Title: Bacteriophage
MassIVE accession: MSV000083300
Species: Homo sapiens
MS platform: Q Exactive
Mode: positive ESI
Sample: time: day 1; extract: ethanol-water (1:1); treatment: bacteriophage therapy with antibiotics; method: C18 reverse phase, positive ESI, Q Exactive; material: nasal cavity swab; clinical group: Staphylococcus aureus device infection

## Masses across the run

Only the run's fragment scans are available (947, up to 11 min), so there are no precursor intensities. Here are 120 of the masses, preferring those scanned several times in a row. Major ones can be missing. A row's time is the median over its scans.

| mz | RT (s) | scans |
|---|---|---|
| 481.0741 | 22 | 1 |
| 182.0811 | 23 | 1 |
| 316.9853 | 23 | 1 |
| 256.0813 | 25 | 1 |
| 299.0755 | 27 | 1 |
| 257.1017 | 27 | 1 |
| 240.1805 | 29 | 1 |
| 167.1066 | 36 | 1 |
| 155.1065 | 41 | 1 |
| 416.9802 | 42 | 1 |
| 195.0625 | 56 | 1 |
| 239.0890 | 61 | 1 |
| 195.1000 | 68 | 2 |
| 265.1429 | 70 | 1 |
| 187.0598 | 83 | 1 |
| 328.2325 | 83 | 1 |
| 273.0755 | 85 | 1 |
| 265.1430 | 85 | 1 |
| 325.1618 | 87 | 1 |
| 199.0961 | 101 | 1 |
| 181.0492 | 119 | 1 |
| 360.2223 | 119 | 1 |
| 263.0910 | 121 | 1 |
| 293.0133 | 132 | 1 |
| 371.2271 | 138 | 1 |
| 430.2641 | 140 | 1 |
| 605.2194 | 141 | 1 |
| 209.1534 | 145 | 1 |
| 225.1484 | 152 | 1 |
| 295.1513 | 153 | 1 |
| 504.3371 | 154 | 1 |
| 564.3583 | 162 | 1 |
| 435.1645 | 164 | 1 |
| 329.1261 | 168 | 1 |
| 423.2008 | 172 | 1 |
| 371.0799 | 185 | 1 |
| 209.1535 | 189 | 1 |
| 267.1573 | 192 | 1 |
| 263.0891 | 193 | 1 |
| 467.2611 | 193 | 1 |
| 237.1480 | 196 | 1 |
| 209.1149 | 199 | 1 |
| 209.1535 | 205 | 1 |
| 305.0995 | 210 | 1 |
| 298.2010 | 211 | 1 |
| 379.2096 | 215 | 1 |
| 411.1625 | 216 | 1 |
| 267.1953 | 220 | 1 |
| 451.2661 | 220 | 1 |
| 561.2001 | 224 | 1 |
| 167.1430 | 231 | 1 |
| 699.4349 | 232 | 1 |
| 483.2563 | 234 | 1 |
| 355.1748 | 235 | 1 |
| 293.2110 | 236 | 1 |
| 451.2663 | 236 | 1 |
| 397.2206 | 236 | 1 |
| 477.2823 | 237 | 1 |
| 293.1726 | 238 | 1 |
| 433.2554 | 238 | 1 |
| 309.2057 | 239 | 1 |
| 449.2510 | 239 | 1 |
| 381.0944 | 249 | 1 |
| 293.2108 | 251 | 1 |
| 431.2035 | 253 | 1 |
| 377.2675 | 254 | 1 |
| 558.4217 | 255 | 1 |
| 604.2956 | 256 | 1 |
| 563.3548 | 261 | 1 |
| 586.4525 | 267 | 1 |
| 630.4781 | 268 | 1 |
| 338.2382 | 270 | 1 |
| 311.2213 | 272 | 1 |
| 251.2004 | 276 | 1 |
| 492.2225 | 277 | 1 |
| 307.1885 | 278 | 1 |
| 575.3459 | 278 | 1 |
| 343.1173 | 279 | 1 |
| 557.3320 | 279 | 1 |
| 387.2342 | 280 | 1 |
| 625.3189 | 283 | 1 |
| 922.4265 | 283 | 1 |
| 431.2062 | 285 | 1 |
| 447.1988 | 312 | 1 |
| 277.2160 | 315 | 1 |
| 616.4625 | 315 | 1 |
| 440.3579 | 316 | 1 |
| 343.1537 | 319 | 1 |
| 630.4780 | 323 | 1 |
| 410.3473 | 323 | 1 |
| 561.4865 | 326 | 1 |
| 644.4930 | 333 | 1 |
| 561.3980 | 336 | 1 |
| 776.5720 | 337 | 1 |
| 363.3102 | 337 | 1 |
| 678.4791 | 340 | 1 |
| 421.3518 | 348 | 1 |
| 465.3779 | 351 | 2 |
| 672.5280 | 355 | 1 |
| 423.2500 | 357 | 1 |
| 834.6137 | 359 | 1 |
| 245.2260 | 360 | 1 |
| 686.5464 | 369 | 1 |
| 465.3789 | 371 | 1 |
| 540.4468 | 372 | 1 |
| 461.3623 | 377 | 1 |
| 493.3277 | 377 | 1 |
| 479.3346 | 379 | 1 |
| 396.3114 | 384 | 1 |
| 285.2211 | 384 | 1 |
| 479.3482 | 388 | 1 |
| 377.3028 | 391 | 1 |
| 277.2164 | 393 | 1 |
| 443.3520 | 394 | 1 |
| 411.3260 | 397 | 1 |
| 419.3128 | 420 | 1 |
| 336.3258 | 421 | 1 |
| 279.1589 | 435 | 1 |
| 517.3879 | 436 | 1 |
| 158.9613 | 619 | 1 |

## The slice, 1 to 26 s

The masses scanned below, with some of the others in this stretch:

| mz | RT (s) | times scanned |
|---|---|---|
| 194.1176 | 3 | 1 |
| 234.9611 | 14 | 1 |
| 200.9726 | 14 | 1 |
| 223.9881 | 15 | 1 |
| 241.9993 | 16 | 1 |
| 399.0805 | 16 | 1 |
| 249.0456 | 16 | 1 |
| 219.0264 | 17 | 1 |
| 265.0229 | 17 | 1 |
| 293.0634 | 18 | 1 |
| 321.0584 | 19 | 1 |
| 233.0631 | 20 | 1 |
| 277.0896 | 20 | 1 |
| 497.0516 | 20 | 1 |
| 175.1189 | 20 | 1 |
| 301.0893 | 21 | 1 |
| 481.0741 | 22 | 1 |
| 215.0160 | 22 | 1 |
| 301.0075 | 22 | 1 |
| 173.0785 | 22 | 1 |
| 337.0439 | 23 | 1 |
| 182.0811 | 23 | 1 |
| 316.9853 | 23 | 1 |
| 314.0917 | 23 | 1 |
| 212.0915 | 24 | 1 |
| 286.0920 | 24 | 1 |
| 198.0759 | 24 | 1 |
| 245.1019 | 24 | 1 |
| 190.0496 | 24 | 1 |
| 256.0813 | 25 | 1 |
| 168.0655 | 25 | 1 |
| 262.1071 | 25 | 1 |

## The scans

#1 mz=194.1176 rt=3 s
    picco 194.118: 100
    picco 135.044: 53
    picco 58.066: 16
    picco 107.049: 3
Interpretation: Likely formula C11H16NO2 ([M]+, ion C11H16NO2+). Confidence 0.88.
Chance of each structure for C11H16NO2 [M]+:
  (4-carboxyphenyl)methyl-trimethylazanium, C[N+](C)(C)Cc1ccc(C(=O)O)cc1 (52%)
  (3-carboxyphenyl)methyl-trimethylazanium, C[N+](C)(C)Cc1cccc(C(=O)O)c1 (6%)
  other (42%)
Peak assignments:
  m/z 194.118 C11H16NO2+ (precursor)
  m/z 135.044 C8H7O2+ (loss of C3H9N)
  m/z 107.049 C7H7O+ (loss of C4H9NO)
  m/z 58.066 C3H8N+

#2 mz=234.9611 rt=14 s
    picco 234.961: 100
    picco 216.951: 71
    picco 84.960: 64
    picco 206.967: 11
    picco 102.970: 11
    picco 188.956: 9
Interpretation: Likely inorganic or metal-containing ion. Confidence 0.80.

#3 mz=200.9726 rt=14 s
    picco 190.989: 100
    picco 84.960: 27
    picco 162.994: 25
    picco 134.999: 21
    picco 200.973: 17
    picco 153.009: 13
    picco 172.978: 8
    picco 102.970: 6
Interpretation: Likely calcium adduct ion: CaC8H3NO3+. Confidence 0.93.

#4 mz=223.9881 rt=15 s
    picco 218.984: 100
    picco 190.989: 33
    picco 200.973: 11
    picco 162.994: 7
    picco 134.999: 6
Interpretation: Likely metal adduct ion. Confidence 0.58.

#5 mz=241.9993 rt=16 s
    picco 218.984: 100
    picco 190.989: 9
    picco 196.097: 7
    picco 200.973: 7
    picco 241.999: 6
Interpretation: Likely inorganic or metal-containing ion. Confidence 0.80.

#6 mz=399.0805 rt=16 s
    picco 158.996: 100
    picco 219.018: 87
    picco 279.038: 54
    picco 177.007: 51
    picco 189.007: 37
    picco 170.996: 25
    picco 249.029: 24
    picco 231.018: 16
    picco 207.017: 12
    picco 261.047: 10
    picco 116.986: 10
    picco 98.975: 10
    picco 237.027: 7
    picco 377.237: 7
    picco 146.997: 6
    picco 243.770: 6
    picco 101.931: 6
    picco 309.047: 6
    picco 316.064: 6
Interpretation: Likely metal adduct ion. Confidence 0.83.

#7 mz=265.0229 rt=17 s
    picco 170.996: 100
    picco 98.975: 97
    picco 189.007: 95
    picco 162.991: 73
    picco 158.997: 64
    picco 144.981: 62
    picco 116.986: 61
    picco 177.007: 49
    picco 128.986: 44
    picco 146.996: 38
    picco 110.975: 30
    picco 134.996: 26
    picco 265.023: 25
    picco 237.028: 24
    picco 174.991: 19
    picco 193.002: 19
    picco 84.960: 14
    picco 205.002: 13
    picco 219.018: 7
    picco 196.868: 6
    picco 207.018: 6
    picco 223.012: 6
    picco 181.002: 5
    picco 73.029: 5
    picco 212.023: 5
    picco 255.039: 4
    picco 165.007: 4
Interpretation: Likely calcium adduct ion: CaC7H13O8+. Confidence 0.97.

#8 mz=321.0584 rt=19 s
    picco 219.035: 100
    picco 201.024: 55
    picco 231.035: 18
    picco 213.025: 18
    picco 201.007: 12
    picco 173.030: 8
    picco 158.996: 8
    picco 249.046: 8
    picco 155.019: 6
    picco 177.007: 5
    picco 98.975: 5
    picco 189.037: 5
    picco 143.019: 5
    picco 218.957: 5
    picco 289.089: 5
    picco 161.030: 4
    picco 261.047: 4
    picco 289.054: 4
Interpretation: Likely metal adduct ion. Confidence 0.50.

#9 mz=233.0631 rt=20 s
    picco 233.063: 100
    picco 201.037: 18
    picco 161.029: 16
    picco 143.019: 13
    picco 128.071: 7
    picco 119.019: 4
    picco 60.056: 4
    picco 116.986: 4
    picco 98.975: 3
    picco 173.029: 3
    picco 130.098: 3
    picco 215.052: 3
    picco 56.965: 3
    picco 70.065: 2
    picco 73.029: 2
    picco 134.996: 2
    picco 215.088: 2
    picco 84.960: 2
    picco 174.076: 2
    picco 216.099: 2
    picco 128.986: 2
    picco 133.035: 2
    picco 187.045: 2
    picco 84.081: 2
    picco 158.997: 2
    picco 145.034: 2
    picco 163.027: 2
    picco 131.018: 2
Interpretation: Precursor loses H2O to 215.052, CH4O to 201.037. Fragments with one fitting formula: 128.071 C6H10NO2+, 73.029 C3H5O2+, 70.065 C4H8N+.

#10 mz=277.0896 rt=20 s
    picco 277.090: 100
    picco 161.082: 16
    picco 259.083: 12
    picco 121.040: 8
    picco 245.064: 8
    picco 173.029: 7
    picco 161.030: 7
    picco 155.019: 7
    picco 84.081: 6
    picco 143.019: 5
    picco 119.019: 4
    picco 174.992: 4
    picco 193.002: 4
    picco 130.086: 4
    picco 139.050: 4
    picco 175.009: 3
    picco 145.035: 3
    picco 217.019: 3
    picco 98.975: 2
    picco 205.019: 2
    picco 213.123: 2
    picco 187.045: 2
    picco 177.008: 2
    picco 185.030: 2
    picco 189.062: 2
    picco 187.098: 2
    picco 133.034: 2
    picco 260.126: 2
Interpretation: Precursor loses CH4O to 245.064. Fragments with one fitting formula: 161.082 C8H9N4+, 139.050 C6H7N2O2+, 130.086 C6H12NO2+, 84.081 C5H10N+.

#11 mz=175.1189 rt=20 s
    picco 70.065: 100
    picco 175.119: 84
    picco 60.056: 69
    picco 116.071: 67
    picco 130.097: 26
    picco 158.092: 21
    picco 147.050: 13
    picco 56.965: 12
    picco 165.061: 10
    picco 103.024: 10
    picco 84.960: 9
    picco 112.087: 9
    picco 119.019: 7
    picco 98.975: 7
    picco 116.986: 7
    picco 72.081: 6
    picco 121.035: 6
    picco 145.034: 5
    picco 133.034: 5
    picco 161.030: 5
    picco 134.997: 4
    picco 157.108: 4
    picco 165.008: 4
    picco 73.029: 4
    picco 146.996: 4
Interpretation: Likely Arginine, NC(N)=NCCCC(N)C(=O)O (C6H14N4O2, [M+H]+). Confidence 0.84. Likely class: Carboxylic acids and derivatives.
Chance of each structure for C6H14N4O2 [M+H]+:
  Arginine, NC(N)=NCCCC(N)C(=O)O (84%)
  other (16%)
Peak assignments:
  m/z 175.119 C6H15N4O2+ (precursor)
  m/z 158.092 C6H12N3O2+ (loss of NH3)
  m/z 157.108 C6H13N4O+ (loss of H2O)
  m/z 130.097 C5H12N3O+ (loss of CH3NO)
  m/z 116.071 C5H10NO2+ from *CCCC(N)C(=O)O
  m/z 112.087 C5H10N3+ (loss of CH5NO2)
  m/z 73.029 C3H5O2+
  m/z 72.081 C4H10N+
  m/z 70.065 C4H8N+

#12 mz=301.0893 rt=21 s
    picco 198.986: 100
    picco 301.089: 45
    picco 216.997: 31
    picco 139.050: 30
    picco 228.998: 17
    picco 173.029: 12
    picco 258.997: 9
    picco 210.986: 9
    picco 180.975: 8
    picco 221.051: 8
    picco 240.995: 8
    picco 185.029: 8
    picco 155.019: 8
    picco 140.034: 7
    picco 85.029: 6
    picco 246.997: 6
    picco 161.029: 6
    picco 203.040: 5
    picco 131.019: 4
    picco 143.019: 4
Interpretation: Ion formula probably C11H18NaO8+. This ion alone may not settle the call.

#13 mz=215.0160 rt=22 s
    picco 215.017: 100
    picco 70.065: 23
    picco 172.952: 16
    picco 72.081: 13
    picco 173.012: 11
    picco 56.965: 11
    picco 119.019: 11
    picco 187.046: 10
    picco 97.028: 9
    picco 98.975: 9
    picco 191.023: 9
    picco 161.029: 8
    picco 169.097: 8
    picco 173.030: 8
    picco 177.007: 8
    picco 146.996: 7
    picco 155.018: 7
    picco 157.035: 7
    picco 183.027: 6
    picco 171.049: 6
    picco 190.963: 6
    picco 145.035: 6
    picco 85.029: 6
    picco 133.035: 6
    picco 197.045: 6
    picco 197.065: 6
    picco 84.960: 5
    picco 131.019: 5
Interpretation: Fragments with one fitting formula: 85.029 C4H5O2+.

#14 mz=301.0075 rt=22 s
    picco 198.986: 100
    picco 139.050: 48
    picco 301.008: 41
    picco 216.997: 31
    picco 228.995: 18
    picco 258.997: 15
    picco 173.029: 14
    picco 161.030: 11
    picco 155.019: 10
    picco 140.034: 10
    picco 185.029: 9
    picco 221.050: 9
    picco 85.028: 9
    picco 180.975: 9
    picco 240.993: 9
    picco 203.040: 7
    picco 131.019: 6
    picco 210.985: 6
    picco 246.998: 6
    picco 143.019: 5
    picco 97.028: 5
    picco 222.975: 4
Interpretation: Precursor loses C2H2O to 258.997. Fragments with one fitting formula: 97.028 C5H5O2+, 85.028 C4H5O2+.

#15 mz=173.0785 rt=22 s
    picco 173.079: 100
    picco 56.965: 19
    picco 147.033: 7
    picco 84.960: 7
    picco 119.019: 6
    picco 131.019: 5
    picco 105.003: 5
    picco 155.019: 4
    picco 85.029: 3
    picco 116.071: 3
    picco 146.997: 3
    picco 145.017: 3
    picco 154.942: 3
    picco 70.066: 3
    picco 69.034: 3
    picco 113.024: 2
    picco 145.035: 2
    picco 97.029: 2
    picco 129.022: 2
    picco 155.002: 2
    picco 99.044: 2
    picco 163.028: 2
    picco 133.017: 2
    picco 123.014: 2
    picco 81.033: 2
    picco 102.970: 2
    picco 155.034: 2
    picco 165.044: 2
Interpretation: Fragments with one fitting formula: 116.071 C5H10NO2+, 113.024 C5H5O3+, 99.044 C5H7O2+, 97.029 C5H5O2+, 70.066 C4H8N+.

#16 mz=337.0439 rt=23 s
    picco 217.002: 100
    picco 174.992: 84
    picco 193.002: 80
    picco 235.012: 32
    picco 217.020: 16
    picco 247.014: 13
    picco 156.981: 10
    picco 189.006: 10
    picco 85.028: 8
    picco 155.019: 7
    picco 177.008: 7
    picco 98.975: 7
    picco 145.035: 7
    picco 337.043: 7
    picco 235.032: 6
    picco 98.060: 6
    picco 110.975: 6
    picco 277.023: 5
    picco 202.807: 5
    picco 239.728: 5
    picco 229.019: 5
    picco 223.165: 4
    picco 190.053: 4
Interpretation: Likely metal adduct ion. Confidence 0.84.

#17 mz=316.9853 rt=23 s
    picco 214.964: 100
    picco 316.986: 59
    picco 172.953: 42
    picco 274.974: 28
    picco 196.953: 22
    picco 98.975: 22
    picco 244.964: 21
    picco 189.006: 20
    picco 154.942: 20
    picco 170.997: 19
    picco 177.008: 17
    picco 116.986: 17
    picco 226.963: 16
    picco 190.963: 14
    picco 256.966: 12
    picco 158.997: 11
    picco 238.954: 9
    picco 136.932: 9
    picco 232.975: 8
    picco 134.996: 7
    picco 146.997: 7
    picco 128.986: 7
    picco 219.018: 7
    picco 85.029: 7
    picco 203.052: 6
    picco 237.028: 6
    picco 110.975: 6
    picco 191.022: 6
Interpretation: Likely inorganic or metal-containing ion. Confidence 0.80.

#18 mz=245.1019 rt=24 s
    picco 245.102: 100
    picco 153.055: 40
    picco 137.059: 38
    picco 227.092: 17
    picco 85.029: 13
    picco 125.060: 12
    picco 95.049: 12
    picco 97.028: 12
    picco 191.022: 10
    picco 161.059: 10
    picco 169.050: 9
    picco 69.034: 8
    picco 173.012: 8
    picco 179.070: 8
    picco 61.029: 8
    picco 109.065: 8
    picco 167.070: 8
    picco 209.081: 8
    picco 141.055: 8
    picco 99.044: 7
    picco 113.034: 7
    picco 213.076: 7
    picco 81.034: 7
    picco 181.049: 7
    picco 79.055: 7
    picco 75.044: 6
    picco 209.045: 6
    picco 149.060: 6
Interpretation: Level 4: C11H16O6 | [M+H]+.
Peak assignments:
  m/z 245.102 C11H17O6+ (precursor)
  m/z 227.092 C11H15O5+ (loss of H2O)
  m/z 213.076 C10H13O5+ (loss of CH4O)
  m/z 209.081 C11H13O4+ (loss of 2 H2O)
  m/z 181.049 C9H9O4+
  m/z 179.070 C10H11O3+
  m/z 169.050 C8H9O4+ (loss of C3H8O2)
  m/z 167.070 C9H11O3+ (loss of C2H6O3)
  m/z 161.059 C10H9O2+
  m/z 153.055 C8H9O3+ (loss of C3H8O3)
  m/z 149.060 C9H9O2+
  m/z 141.055 C7H9O3+
  m/z 137.059 C8H9O2+
  m/z 125.060 C7H9O2+
  m/z 109.065 C7H9O+
  m/z 99.044 C5H7O2+
  m/z 97.028 C5H5O2+
  m/z 95.049 C6H7O+
  m/z 85.029 C4H5O2+
  m/z 81.034 C5H5O+
  m/z 79.055 C6H7+
  m/z 75.044 C3H7O2+
  m/z 69.034 C4H5O+
  m/z 61.029 C2H5O2+

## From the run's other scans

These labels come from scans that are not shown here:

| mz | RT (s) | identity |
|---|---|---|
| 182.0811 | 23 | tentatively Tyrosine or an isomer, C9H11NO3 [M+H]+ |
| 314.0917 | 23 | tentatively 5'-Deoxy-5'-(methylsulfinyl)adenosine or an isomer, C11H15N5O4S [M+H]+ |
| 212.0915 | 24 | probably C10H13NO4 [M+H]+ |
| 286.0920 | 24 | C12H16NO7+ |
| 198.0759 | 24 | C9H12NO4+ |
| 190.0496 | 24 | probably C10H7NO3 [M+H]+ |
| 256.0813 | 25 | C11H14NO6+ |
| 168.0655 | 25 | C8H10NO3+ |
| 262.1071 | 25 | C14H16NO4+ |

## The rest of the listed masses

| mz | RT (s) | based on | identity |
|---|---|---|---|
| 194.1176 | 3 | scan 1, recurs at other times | probably C11H16NO2 [M]+ (perhaps background, or a peak's tail) |
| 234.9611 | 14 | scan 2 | probably an inorganic or metal-containing ion |
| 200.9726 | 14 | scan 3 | probably a calcium adduct ion |
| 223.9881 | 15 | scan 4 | probably a metal adduct ion |
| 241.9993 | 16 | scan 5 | probably an inorganic or metal-containing ion |
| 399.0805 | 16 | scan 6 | probably a metal adduct ion |
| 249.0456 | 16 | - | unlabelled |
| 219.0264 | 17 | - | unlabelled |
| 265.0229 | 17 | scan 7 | probably a calcium adduct ion |
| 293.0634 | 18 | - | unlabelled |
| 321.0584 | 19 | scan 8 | probably a metal adduct ion |
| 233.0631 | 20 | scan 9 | unlabelled |
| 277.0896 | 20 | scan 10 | unlabelled |
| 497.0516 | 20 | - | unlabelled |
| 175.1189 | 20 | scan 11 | likely Arginine, C6H14N4O2 [M+H]+ |
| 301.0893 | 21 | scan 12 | tentatively C11H18NaO8+ |
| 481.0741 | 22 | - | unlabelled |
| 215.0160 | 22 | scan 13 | unlabelled |
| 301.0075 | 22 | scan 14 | unlabelled |
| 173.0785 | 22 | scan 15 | unlabelled |
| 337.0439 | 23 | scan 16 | probably a metal adduct ion |
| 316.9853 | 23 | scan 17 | probably an inorganic or metal-containing ion |
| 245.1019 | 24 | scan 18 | probably C11H16O6 [M+H]+ |